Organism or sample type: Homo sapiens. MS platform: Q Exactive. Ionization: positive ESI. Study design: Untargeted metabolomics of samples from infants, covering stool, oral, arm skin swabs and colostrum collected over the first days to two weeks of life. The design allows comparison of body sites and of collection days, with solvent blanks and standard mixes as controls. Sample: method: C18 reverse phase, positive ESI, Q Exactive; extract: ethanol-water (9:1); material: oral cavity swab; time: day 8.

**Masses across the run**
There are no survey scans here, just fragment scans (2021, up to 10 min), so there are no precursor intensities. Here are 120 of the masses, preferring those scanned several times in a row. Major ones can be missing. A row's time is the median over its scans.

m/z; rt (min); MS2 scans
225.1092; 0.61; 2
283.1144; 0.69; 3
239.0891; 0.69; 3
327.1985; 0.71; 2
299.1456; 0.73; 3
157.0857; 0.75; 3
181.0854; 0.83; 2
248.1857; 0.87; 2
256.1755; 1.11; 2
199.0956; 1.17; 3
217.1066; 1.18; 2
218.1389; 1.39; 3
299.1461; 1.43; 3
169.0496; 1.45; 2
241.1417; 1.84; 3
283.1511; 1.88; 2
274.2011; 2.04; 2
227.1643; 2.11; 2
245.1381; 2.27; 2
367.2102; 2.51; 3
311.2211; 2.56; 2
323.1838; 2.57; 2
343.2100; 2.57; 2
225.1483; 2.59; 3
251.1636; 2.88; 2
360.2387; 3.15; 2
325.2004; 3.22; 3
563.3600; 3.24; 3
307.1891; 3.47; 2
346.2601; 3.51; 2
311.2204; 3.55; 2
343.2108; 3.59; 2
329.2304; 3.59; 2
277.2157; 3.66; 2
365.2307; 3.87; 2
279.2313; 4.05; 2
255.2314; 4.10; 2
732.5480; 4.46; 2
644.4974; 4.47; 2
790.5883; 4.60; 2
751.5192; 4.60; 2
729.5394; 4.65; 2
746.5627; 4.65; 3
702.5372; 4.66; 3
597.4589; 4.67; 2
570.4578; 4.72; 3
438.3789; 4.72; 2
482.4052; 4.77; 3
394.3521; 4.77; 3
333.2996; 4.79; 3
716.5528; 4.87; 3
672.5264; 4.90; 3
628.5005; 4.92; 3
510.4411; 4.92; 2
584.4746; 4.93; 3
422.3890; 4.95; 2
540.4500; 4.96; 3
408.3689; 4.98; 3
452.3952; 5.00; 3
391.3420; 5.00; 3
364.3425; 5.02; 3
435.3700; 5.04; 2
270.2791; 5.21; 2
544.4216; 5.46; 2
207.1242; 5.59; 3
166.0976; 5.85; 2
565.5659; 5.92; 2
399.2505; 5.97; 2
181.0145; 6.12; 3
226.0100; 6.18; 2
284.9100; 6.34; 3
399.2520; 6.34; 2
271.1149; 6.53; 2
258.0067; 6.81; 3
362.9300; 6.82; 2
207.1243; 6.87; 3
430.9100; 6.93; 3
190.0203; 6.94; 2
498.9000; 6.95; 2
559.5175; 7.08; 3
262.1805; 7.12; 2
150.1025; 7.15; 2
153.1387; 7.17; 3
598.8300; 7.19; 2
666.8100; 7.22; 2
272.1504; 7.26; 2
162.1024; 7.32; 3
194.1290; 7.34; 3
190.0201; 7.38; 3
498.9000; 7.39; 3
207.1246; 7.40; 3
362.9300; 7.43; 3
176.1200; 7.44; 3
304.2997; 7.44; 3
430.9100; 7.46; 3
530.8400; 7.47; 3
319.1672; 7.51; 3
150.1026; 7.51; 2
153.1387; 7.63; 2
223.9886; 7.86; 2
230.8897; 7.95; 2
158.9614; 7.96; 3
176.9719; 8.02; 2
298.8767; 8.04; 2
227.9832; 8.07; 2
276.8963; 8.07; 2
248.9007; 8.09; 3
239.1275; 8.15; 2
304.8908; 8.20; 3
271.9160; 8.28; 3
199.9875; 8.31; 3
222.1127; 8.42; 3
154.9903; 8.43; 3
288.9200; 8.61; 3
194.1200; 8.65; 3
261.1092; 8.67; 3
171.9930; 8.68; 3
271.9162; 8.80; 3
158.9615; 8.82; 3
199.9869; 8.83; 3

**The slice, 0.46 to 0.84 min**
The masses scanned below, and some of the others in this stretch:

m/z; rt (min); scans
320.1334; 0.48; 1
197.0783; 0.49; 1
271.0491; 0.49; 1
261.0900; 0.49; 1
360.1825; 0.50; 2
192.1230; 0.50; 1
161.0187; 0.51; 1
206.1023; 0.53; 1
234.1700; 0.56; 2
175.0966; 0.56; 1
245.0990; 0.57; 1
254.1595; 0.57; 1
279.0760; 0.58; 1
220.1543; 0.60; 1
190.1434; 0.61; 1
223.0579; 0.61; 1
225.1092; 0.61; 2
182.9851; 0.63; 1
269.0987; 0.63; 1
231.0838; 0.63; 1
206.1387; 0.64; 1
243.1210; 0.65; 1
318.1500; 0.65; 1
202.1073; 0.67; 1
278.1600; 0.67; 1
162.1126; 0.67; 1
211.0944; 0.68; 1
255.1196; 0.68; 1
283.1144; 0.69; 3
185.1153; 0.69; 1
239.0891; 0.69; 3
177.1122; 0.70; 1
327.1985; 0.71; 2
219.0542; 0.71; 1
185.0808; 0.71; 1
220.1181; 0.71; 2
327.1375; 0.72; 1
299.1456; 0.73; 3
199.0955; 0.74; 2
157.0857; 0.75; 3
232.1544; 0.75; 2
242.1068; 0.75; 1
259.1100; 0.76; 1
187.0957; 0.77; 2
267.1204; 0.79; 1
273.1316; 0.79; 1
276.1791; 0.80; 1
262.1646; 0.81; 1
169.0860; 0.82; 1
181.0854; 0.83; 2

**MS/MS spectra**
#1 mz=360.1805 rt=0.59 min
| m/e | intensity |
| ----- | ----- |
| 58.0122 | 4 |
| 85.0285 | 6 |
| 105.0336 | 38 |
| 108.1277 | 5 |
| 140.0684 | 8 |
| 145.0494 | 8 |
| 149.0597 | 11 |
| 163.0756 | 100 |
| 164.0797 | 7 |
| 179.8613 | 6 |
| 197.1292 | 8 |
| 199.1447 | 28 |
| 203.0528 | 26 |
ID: The ion is C20H26NO5+. A better scan would help confirm this. (p = 0.95)

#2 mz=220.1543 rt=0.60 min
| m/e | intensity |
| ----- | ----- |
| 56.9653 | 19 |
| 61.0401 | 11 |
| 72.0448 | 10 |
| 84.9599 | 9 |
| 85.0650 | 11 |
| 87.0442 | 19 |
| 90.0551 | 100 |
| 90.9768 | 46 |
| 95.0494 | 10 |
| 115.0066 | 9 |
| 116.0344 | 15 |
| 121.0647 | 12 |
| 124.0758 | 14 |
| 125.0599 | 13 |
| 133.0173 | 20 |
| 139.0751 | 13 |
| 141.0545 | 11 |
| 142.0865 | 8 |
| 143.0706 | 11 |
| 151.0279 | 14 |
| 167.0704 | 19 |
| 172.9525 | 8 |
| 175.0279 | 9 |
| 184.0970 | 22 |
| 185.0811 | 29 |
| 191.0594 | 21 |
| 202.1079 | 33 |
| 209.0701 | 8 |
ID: The ion is C10H22NO4+. A better scan would help confirm this.

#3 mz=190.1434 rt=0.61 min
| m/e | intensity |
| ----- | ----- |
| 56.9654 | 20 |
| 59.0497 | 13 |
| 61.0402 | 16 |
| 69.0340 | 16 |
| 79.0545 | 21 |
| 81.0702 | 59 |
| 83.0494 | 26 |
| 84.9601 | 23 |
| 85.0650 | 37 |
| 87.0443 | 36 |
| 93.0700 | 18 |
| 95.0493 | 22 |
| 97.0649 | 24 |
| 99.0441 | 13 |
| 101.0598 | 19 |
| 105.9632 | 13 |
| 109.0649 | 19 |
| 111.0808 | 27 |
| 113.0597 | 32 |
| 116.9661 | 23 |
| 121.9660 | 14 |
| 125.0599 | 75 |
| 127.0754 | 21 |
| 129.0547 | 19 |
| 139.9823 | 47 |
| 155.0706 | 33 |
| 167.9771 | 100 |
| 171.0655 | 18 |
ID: Fragments: 87.0443 C4H7O2+, 85.0650 C5H9O+, 81.0702 C6H9+. Ion C9H20NO3+, likely [M+NH4]+ of C9H16O3; structure open.

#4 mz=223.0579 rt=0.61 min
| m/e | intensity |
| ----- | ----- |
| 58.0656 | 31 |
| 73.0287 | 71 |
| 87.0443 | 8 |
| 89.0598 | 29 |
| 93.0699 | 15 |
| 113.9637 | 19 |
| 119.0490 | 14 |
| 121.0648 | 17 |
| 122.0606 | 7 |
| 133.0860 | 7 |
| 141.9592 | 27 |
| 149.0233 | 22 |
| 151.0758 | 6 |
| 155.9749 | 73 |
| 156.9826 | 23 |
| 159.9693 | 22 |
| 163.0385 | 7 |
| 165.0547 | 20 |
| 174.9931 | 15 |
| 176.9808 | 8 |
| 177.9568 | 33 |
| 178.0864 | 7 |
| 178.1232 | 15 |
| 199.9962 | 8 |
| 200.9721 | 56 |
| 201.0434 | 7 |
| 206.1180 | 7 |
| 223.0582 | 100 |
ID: The ion is C9H12NaO5+. Another ion of the same compound would help confirm this.

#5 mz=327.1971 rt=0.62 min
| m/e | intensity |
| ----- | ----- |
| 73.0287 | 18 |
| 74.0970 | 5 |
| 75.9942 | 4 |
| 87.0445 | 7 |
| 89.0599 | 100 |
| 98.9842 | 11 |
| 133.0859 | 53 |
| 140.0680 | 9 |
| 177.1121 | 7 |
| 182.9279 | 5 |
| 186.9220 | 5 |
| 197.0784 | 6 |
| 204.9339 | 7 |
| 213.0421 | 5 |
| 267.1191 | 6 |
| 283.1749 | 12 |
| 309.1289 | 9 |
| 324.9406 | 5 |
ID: Best ion formula, uncertain: C21H27O3+. The call may need more than this one scan. (p = 0.74)

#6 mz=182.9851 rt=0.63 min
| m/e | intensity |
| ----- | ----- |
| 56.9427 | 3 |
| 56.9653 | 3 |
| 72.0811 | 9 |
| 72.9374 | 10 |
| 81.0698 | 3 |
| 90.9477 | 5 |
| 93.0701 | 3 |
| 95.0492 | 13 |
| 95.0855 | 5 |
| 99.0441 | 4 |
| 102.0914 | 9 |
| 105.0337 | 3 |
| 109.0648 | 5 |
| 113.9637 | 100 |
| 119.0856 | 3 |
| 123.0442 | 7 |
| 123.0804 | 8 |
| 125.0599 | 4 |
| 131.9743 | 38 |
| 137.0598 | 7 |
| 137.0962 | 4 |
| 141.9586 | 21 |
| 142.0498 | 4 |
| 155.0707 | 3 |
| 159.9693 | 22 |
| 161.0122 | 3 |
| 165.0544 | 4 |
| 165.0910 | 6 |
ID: Probably not a sample metabolite as such: iron adduct ion, FeC5H7N2O2+. A better scan would help confirm this. (p = 0.92)

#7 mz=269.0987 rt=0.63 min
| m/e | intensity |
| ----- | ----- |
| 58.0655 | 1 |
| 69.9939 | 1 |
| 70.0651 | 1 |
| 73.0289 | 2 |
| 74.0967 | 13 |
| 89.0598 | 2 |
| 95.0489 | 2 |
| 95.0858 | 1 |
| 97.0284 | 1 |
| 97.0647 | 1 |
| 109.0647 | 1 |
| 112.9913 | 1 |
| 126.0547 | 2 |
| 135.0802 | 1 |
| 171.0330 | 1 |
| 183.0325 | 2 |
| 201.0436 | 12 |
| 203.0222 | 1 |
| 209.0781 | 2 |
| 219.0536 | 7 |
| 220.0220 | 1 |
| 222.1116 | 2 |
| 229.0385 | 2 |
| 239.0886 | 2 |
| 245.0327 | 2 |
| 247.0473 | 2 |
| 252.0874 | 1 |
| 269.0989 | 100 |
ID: Best ion formula, uncertain: C11H18NaO6+. A better scan would help confirm this.

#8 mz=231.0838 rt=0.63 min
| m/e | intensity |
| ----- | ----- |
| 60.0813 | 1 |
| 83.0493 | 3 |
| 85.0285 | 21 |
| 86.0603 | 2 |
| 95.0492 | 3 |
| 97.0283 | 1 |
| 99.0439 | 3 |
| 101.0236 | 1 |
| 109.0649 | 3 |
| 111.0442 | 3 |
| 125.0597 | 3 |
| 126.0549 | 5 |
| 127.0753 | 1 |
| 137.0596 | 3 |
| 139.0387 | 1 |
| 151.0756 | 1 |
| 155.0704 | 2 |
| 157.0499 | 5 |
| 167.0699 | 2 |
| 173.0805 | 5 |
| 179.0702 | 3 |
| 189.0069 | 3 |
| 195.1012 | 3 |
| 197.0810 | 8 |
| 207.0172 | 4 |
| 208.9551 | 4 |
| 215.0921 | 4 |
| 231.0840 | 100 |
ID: Ion C8H16NaO6+, likely [M+Na]+ of C8H16O6; structure open. A better scan would help confirm this. (p = 0.90)

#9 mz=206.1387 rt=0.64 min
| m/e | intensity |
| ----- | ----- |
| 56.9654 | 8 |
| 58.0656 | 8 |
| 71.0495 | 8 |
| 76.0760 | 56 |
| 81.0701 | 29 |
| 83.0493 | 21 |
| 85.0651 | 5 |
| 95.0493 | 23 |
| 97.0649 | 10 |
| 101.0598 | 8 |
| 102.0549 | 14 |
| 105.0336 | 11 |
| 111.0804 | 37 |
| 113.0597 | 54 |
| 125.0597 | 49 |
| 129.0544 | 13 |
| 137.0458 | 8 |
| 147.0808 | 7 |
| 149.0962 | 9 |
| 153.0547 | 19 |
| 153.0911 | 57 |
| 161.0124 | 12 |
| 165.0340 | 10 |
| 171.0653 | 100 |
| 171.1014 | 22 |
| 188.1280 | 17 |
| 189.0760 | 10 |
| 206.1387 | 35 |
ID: Best ion formula, uncertain: C9H20NO4+. (p = 0.81)

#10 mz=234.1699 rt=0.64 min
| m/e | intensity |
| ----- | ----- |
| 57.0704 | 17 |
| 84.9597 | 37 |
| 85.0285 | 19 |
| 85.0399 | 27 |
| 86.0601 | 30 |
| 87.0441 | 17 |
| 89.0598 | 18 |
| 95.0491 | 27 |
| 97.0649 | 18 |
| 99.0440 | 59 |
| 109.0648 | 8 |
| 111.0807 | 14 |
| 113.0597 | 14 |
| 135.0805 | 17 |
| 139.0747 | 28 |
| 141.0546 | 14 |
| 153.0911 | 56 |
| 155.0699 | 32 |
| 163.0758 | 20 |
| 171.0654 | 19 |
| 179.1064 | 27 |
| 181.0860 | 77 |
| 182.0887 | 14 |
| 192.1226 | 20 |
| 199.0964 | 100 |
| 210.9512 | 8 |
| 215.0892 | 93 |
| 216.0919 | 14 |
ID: Best ion formula, uncertain: C11H24NO4+. A better scan would help confirm this.

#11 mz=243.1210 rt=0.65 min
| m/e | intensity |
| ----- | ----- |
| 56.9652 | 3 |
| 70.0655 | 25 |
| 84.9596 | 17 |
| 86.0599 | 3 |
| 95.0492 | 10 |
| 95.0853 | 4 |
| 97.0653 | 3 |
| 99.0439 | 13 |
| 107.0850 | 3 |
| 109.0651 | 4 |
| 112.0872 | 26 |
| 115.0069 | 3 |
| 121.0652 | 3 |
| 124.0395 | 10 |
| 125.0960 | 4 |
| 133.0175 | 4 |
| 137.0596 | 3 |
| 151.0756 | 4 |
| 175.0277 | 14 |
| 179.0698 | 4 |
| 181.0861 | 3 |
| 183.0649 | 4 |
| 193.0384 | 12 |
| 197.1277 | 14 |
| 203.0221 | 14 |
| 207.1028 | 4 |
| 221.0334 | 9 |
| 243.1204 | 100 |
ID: By mass alone: 107.0850 C8H11+, 95.0853 C7H11+, 86.0599 C4H8NO+, 70.0655 C4H8N+.

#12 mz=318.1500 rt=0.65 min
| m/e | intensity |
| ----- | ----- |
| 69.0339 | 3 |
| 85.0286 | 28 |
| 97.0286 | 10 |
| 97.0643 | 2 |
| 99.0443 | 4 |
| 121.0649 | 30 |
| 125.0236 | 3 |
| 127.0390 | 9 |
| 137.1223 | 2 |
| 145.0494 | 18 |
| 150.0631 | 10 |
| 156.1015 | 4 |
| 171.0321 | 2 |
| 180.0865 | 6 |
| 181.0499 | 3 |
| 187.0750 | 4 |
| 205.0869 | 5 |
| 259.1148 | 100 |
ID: Ranked ion formulas (unconfirmed): C18H21FNO3+ 0.42. By mass alone: 85.0286 C4H5O2+.

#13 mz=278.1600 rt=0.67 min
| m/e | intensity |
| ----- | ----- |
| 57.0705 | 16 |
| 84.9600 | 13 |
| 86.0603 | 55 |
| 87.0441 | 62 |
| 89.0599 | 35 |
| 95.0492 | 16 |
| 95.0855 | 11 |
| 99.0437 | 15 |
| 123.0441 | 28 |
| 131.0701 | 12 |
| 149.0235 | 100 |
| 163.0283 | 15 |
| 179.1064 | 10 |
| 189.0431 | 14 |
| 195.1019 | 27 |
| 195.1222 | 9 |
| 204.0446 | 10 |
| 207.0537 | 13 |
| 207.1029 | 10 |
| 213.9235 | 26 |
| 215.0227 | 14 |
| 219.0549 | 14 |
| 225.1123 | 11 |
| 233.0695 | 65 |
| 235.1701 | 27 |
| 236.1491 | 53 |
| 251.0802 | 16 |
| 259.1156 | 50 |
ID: Best ion formula, uncertain: C12H24NO6+. A better scan would help confirm this. (p = 0.89)

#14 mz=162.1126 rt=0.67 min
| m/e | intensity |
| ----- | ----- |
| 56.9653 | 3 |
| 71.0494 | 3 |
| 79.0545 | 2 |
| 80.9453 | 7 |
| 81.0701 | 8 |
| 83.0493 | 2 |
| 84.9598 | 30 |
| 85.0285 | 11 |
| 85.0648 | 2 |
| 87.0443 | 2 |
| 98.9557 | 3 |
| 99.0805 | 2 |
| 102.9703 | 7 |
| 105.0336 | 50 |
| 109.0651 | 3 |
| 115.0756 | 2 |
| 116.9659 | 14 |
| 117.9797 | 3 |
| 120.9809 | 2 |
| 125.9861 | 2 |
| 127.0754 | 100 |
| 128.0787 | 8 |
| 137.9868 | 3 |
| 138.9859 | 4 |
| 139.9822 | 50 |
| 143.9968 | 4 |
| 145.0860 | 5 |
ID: Assigned product ions: 145.0860 C7H13O3+, 127.0754 C7H11O2+, 85.0285 C4H5O2+, 81.0701 C6H9+. Ion C7H16NO3+, likely [M+NH4]+ of C7H12O3; structure open. Much of the strong signal is not assigned to this ion.

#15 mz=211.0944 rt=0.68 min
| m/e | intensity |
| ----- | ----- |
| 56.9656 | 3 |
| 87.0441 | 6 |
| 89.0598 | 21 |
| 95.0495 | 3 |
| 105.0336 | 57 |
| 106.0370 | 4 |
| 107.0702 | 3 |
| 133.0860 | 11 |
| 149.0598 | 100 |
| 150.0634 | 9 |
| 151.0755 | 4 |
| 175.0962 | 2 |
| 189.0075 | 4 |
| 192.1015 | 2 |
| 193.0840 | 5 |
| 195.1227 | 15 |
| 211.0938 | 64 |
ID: The ion is C9H16NaO4+. Another ion of the same compound would help confirm this.

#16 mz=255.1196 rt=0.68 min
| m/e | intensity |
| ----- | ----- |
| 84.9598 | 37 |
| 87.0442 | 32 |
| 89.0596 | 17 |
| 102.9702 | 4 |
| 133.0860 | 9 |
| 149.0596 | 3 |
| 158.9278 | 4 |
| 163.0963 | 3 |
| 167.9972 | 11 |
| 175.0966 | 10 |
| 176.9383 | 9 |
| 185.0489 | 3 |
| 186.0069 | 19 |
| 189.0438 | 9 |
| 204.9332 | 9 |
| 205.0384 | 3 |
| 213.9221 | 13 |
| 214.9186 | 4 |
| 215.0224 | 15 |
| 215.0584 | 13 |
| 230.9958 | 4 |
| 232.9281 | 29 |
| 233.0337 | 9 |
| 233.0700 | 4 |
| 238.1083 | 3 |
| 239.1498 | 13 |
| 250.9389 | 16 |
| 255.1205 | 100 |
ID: Best ion formula, uncertain: C11H20NaO5+. A better scan would help confirm this.

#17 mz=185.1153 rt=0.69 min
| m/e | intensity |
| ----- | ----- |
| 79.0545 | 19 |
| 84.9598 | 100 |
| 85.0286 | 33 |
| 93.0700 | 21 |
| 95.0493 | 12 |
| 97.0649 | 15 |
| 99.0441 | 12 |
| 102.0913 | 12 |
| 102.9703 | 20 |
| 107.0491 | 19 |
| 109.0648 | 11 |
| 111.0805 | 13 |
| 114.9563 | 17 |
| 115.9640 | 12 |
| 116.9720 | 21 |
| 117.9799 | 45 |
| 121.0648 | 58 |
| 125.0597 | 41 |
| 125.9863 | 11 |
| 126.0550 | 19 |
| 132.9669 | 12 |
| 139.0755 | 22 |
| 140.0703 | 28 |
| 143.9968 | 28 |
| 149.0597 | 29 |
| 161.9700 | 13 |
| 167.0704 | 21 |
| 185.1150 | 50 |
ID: By mass alone: 93.0700 C7H9+.

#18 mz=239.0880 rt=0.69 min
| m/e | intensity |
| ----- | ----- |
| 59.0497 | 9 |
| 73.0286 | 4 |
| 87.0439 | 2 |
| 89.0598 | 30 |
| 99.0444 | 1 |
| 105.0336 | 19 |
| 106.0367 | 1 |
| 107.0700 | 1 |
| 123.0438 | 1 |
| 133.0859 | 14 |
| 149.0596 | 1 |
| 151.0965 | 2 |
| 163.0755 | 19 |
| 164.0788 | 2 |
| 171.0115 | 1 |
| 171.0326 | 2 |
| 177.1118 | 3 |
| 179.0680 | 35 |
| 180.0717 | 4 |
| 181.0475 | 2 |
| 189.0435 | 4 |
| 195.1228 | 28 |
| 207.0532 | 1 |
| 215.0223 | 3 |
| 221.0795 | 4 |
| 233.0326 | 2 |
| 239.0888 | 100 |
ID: Best ion formula, uncertain: C10H16NaO5+. A better scan would help confirm this. (p = 0.61)

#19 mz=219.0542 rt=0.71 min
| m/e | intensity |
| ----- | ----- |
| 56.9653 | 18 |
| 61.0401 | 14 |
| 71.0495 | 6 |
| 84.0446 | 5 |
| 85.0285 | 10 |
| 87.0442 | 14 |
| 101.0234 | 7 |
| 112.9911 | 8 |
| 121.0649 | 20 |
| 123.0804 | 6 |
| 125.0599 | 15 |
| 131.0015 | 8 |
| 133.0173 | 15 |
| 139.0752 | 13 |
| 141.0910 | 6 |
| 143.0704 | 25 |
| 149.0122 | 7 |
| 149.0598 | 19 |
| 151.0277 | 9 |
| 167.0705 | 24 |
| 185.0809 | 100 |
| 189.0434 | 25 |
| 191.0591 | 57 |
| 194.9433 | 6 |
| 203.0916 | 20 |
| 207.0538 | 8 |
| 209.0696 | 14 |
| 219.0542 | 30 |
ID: Probably not a sample metabolite as such: calcium adduct ion, CaC7H15O5+. A better scan would help confirm this. (p = 0.95)

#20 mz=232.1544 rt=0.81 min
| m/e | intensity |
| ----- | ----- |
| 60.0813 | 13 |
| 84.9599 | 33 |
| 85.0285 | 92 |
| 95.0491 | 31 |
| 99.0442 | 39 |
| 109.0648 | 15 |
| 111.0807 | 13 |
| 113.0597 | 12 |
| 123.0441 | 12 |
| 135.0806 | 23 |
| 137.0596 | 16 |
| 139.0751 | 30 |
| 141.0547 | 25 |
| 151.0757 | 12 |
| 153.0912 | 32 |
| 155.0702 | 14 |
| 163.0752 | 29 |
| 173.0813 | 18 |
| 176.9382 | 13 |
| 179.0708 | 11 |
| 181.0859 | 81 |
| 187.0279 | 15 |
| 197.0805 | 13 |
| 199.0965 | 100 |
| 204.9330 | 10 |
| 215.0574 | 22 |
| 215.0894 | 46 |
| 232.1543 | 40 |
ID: Assigned ions: 153.0912 C9H13O2+, 139.0751 C8H11O2+, 135.0806 C9H11O+, 99.0442 C5H7O2+, 95.0491 C6H7O+, 85.0285 C4H5O2+. Fragments are those of a acylcarnitine. Mass fits CAR 4:0, C11H21NO4, as [M+H]+. Branching and the place of the chain on the backbone are not determined.

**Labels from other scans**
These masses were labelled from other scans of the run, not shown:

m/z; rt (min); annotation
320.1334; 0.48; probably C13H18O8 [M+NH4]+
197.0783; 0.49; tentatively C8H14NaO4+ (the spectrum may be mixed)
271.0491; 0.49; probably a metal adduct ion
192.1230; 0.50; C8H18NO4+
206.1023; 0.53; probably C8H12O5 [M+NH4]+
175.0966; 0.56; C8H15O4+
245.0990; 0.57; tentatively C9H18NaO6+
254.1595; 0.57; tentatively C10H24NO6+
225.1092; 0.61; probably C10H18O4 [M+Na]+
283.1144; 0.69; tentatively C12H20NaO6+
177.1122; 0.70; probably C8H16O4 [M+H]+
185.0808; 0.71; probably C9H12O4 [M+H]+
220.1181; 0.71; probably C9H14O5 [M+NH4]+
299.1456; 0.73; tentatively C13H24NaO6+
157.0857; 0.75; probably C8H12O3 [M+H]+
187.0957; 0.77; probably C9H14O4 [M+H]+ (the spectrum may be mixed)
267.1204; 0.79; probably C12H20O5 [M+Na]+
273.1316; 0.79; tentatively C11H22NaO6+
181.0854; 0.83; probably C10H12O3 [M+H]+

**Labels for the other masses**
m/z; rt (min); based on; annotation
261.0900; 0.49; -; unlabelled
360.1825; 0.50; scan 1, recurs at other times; probably C20H26NO5+ (perhaps background, or a peak's tail)
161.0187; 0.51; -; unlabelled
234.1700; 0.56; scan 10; tentatively C11H24NO4+
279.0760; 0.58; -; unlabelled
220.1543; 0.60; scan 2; probably C10H22NO4+
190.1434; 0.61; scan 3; probably C9H16O3 [M+NH4]+
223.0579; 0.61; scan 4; probably C9H12NaO5+
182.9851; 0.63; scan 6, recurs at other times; probably an iron adduct ion (perhaps background, or a peak's tail)
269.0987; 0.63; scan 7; tentatively C11H18NaO6+
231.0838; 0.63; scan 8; probably C8H16O6 [M+Na]+
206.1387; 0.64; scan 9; tentatively C9H20NO4+
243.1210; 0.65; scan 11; unlabelled
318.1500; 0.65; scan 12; unlabelled
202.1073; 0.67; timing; probably [M+NH4]+ of the molecule that gives 185.0808 (C9H12O4)
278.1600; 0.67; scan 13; tentatively C12H24NO6+
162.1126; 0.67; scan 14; probably C7H12O3 [M+NH4]+ (the spectrum may be mixed)
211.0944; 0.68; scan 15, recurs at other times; probably C9H16NaO4+ (perhaps background, or a peak's tail)
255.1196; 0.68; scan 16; tentatively C11H20NaO5+
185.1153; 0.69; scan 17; unlabelled
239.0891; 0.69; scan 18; tentatively C10H16NaO5+
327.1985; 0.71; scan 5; tentatively C21H27O3+
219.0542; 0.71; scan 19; probably a calcium adduct ion
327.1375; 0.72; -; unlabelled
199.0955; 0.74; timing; probably [M+Na]+ of the molecule that gives 177.1122 (C8H16O4)
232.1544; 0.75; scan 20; CAR 4:0, C11H21NO4 [M+H]+
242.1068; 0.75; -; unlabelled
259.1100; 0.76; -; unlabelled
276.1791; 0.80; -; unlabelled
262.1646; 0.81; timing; probably [M+NH4]+ of the molecule that gives 267.1204 (C12H20O5)
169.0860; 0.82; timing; probably [M+H-H2O]+ of the molecule that gives 187.0957 (C9H14O4)

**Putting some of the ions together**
- At 0.70 min, 2 masses probably come from one molecule, C8H16O4: 177.1122 [M+H]+ and 199.0955 [M+Na]+.
- At 0.71 min, 2 masses probably come from one molecule, C9H12O4: 185.0808 [M+H]+ and 202.1073 [M+NH4]+.
- At 0.77 min, 2 masses probably come from one molecule, C9H14O4: 187.0957 [M+H]+ and 169.0860 [M+H-H2O]+.
- At 0.79 min, 2 masses probably come from one molecule, C12H20O5: 267.1204 [M+Na]+ and 262.1646 [M+NH4]+.